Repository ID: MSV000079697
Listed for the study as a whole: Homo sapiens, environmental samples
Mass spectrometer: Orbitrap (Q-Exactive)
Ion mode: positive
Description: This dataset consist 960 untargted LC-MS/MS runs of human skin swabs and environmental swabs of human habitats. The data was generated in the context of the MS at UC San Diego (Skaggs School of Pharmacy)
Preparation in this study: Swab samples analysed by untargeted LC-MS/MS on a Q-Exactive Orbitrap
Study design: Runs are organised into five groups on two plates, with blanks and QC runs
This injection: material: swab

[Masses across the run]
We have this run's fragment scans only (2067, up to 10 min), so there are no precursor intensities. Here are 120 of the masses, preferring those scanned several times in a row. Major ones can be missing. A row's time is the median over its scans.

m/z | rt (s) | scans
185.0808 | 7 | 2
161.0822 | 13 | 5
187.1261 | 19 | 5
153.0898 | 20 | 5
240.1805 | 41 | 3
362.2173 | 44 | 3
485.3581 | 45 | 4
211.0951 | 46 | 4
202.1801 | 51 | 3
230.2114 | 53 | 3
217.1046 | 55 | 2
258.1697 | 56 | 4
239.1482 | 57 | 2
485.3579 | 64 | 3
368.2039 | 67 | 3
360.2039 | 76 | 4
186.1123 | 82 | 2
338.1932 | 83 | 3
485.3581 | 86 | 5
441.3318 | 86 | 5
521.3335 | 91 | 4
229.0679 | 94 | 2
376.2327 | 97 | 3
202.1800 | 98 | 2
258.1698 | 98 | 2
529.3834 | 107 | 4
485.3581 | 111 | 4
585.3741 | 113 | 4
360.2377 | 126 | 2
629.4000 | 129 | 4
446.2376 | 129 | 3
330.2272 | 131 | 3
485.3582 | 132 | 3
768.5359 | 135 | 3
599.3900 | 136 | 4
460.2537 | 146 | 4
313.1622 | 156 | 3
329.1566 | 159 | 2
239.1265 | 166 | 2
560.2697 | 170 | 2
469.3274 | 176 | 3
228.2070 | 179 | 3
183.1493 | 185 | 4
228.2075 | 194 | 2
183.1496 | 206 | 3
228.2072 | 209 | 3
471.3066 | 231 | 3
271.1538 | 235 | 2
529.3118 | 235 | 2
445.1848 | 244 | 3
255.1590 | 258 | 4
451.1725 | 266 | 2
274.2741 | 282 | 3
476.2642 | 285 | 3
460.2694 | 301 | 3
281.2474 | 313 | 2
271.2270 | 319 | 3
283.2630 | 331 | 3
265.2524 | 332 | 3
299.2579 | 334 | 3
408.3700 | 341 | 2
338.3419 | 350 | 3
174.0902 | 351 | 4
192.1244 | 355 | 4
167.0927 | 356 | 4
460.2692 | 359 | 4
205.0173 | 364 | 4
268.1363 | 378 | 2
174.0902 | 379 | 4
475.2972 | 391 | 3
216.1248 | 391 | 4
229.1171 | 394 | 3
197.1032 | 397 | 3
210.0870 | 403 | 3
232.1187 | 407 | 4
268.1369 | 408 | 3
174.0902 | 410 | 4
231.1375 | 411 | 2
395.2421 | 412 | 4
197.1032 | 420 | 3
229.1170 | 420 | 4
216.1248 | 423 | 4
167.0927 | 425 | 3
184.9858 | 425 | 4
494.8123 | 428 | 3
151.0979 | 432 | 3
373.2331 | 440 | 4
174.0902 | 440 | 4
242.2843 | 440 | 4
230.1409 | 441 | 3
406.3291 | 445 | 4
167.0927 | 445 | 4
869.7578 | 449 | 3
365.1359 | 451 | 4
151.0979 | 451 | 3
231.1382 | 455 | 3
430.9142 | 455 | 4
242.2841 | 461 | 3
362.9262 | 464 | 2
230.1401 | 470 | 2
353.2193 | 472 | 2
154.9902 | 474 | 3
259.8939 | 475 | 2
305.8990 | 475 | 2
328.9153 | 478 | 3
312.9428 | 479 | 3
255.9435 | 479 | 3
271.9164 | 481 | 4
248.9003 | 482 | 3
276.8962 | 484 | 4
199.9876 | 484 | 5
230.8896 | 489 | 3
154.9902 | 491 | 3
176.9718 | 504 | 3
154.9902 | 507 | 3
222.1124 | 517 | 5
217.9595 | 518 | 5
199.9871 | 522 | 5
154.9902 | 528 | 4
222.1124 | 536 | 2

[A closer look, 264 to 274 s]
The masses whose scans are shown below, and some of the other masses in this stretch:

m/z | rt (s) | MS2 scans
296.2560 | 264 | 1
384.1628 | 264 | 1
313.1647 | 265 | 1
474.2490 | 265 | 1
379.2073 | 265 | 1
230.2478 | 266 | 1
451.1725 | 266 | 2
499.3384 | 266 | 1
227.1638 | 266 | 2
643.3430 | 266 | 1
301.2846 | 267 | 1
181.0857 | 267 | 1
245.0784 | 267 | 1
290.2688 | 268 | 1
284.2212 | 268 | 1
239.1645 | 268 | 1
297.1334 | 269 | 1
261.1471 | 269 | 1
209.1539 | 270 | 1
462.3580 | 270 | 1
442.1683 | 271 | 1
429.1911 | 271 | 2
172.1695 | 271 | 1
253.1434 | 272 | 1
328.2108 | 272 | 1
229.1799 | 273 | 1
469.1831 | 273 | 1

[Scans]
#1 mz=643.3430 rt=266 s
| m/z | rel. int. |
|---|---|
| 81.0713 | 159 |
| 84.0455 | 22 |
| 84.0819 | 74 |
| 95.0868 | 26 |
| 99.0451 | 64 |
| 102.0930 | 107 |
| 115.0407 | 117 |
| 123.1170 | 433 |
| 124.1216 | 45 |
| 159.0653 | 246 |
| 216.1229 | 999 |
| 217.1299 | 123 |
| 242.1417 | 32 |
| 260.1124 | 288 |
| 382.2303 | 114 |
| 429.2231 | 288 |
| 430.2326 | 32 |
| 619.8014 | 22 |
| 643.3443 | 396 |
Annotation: Low-mass fragments fit 99.0451 C5H7O2+.

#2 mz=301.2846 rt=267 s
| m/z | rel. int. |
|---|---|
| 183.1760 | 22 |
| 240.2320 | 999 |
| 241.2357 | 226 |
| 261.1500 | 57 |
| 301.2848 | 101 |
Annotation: C17H37N2O2+; most likely C17H36N2O2 as [M+H]+. No structure assigned. A better scan would help confirm this.
Possible structures for C17H36N2O2 [M+H]+ (probability):
lauramidopropyl dimethylamine oxide, CCCCCCCCCCCC(=O)NCCC[N+](C)(C)[O-]: 0.25
not listed: 0.75
Assigned peaks:
301.2848 = precursor
240.2320 = C15H30NO+ (loss of C2H7NO)

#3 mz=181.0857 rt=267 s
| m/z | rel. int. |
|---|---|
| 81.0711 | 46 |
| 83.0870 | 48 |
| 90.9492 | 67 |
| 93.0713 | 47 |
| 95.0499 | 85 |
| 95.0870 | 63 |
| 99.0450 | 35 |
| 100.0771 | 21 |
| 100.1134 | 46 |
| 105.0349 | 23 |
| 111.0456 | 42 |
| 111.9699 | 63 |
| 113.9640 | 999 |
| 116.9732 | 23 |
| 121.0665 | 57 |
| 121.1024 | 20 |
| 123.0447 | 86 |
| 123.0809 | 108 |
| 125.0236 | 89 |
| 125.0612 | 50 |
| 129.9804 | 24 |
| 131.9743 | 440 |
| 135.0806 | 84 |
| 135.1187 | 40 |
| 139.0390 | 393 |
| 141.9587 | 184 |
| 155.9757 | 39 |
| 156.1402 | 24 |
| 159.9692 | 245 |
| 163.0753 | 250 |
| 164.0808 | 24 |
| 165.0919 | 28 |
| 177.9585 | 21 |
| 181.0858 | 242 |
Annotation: Ion formula probably C10H13O3+. Some main peaks are unassigned, so the spectrum may be mixed.

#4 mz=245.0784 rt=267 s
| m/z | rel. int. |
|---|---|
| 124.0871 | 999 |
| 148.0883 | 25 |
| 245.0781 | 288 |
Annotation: Ion formula C12H14NaO4+; adduct and structure open. This ion alone may not settle the call.

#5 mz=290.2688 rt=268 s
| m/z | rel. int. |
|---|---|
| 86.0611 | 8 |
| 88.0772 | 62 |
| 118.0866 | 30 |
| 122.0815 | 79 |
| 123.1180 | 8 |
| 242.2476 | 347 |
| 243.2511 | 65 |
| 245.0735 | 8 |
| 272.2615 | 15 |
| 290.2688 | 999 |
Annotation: C16H36NO3+; most likely C16H35NO3 as [M+H]+. No structure assigned.
Possible structures for C16H35NO3 [M+H]+ (probability):
N,N-bis(2-hydroxyethyl)dodecan-1-amine oxide, CCCCCCCCCCCC[N+]([O-])(CCO)CCO: 0.46
not listed: 0.54
Assigned peaks:
290.2688 = precursor
242.2476 = C15H32NO+ (loss of CH4O2)
122.0815 = C4H12NO3+ (loss of C12H24)
118.0866 = C5H12NO2+ (loss of C11H24O)

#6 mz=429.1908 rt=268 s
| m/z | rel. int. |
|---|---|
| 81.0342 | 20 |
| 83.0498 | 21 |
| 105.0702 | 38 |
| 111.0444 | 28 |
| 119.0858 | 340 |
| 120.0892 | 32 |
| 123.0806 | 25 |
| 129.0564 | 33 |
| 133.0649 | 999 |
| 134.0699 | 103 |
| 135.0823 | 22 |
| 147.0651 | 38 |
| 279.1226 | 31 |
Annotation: Ion formula probably C24H29O7+.
Assigned peaks:
133.0649 = C9H9O+
119.0858 = C9H11+

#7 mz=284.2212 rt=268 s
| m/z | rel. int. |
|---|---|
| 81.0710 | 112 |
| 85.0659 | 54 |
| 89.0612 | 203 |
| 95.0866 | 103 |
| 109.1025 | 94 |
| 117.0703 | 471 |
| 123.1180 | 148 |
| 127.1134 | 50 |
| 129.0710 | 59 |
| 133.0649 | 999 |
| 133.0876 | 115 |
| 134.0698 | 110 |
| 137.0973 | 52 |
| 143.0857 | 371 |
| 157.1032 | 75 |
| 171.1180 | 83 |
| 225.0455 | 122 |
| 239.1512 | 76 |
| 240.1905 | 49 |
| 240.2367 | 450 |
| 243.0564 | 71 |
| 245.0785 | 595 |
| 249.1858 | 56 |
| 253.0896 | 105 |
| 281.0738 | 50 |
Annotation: Low-mass fragments fit 137.0973 C9H13O+, 95.0866 C7H11+.

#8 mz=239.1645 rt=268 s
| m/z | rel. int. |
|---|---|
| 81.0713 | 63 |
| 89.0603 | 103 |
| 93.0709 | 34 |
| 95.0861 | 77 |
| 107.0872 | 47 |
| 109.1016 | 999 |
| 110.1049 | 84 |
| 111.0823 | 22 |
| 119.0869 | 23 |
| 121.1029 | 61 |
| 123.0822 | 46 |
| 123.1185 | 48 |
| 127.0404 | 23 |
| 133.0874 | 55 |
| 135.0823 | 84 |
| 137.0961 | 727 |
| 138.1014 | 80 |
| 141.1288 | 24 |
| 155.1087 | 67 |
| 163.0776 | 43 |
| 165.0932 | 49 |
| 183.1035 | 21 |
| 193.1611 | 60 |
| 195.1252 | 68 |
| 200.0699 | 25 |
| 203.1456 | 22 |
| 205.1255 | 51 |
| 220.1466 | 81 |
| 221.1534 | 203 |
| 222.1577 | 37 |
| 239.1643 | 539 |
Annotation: Ion formula probably C14H23O3+. A better scan would help confirm this.
Assigned peaks:
239.1643 = precursor
221.1534 = C14H21O2+ (loss of H2O)
137.0961 = C9H13O+ (loss of C5H10O2)
109.1016 = C8H13+ (loss of C6H10O3)
95.0861 = C7H11+ (loss of C7H12O3)

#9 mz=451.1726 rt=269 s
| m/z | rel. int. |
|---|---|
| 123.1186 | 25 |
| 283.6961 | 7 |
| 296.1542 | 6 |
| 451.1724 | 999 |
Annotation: Ion formula probably C24H28NaO7+. This ion alone may not settle the call.

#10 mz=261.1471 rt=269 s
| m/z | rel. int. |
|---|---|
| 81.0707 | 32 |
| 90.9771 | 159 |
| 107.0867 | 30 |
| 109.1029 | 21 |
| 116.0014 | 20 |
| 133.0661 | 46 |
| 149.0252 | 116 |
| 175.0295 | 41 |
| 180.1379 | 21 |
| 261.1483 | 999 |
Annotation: Ion formula probably C16H21O3+. This ion alone may not settle the call.

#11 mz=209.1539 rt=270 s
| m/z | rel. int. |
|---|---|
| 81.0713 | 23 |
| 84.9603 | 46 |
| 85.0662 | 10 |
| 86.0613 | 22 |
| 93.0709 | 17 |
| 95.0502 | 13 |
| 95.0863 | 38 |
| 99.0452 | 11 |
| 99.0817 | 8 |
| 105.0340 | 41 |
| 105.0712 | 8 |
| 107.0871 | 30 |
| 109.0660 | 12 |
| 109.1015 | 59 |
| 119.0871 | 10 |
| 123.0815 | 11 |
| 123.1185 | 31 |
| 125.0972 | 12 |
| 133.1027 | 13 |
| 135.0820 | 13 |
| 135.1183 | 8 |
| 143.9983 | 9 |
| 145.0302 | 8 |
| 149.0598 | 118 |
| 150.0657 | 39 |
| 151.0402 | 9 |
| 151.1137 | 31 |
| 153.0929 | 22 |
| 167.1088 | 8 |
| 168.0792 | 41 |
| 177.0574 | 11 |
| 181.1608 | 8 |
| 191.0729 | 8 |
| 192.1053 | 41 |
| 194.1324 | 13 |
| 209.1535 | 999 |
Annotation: Ion formula C13H21O2+; adduct and structure open. A better scan would help confirm this.

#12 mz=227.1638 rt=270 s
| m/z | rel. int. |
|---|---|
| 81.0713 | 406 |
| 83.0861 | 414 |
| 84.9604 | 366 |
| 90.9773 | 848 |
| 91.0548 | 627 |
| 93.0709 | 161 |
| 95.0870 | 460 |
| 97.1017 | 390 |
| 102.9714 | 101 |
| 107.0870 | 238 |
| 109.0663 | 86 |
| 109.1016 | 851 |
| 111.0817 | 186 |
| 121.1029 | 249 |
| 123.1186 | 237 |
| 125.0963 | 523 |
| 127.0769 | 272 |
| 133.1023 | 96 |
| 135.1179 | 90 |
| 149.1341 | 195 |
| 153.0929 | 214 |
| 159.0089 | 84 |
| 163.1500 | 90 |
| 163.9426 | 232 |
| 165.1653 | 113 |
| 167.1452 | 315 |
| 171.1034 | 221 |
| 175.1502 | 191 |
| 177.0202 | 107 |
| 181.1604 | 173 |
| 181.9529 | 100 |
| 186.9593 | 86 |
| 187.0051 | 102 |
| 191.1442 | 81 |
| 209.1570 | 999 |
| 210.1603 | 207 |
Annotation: Low-mass fragments fit 135.1179 C10H15+, 109.1016 C8H13+, 97.1017 C7H13+, 93.0709 C7H9+, 83.0861 C6H11+.

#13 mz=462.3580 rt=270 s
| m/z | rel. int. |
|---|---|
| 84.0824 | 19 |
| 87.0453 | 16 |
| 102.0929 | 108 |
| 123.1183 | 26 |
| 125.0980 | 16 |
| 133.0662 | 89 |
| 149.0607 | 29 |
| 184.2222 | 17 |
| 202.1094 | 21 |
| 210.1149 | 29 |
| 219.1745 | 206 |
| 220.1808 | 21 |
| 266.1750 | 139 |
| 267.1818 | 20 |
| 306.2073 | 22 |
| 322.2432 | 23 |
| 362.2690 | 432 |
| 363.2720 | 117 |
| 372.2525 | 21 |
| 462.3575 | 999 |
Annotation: C28H48NO4+; most likely C28H47NO4 as [M+H]+. No structure assigned. A better scan would help confirm this.
Possible structures for C28H47NO4 [M+H]+ (probability):
CC(C)(C)c1cc(CCC(=O)OCCN2C(C)(C)CC(O)CC2(C)C)cc(C(C)(C)C)c1O (in silico): 0.19
CC(C)(C)c1cc(CCC(=O)OC2CC(C)(C)N(CCO)C(C)(C)C2)cc(C(C)(C)C)c1O: 0.03
CCCCc1cc(CCC(=O)OCCN2C(C)(C)CC(O)CC2(C)C)cc(CCCC)c1O: 0.03
not listed: 0.75
Assigned peaks:
462.3575 = precursor
362.2690 = C22H36NO3+ (loss of C6H12O)
306.2073 = C18H28NO3+ (loss of C10H20O)
266.1750 = C15H24NO3+ (loss of C13H24O)
219.1745 = C15H23O+
149.0607 = C9H9O2+

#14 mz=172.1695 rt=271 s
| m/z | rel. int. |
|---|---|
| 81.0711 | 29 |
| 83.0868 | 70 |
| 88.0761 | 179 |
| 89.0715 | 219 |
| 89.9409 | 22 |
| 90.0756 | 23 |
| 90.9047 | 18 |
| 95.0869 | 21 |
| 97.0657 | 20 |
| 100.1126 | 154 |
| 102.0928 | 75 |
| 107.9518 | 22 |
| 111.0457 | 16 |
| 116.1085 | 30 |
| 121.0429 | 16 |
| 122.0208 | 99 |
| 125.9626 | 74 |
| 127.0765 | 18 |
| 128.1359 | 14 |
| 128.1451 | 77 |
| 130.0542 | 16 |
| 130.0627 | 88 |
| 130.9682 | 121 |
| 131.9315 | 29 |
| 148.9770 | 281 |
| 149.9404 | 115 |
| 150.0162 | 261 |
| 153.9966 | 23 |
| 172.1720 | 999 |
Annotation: Low-mass fragments fit 100.1126 C6H14N+, 88.0761 C4H10NO+.

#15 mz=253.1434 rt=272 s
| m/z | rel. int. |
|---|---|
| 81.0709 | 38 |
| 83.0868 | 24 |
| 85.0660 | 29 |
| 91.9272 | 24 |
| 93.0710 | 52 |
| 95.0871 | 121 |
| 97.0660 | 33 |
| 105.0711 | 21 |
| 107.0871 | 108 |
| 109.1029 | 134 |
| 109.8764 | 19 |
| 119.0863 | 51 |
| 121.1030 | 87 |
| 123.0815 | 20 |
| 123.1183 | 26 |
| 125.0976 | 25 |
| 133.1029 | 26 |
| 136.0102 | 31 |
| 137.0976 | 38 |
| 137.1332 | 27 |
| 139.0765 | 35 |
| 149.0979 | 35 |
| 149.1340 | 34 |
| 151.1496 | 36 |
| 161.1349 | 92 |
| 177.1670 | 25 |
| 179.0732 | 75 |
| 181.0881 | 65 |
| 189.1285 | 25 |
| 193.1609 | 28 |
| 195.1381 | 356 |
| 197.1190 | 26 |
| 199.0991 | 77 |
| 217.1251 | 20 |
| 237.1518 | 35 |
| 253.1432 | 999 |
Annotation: Ion formula probably C14H21O4+.

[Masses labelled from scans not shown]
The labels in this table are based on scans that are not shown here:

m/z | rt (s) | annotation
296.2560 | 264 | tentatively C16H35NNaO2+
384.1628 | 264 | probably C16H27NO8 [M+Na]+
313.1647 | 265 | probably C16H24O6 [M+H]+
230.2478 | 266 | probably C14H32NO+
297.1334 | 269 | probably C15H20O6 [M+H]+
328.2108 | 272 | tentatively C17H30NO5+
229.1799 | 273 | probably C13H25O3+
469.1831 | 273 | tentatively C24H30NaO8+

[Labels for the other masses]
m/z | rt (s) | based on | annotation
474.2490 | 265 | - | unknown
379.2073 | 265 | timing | probably [M+NH4]+ of the molecule that gives 384.1628 (C16H27NO8)
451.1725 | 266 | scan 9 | tentatively C24H28NaO7+
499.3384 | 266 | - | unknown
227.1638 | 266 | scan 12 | unknown
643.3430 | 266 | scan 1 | unknown
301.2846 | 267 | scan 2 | probably C17H36N2O2 [M+H]+
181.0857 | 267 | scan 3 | tentatively C10H13O3+ (the spectrum may be mixed)
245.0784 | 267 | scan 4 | probably C12H14NaO4+
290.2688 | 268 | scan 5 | probably C16H35NO3 [M+H]+
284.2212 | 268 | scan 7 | unknown
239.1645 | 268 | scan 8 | tentatively C14H23O3+
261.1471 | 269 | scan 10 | tentatively C16H21O3+
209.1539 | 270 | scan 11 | probably C13H21O2+
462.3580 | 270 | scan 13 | probably C28H47NO4 [M+H]+
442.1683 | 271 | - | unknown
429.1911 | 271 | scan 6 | tentatively C24H29O7+
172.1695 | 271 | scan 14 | unknown
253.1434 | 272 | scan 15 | tentatively C14H21O4+

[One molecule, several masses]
- At 264 s, 2 masses probably come from one molecule, C16H27NO8: 384.1628 [M+Na]+ and 379.2073 [M+NH4]+.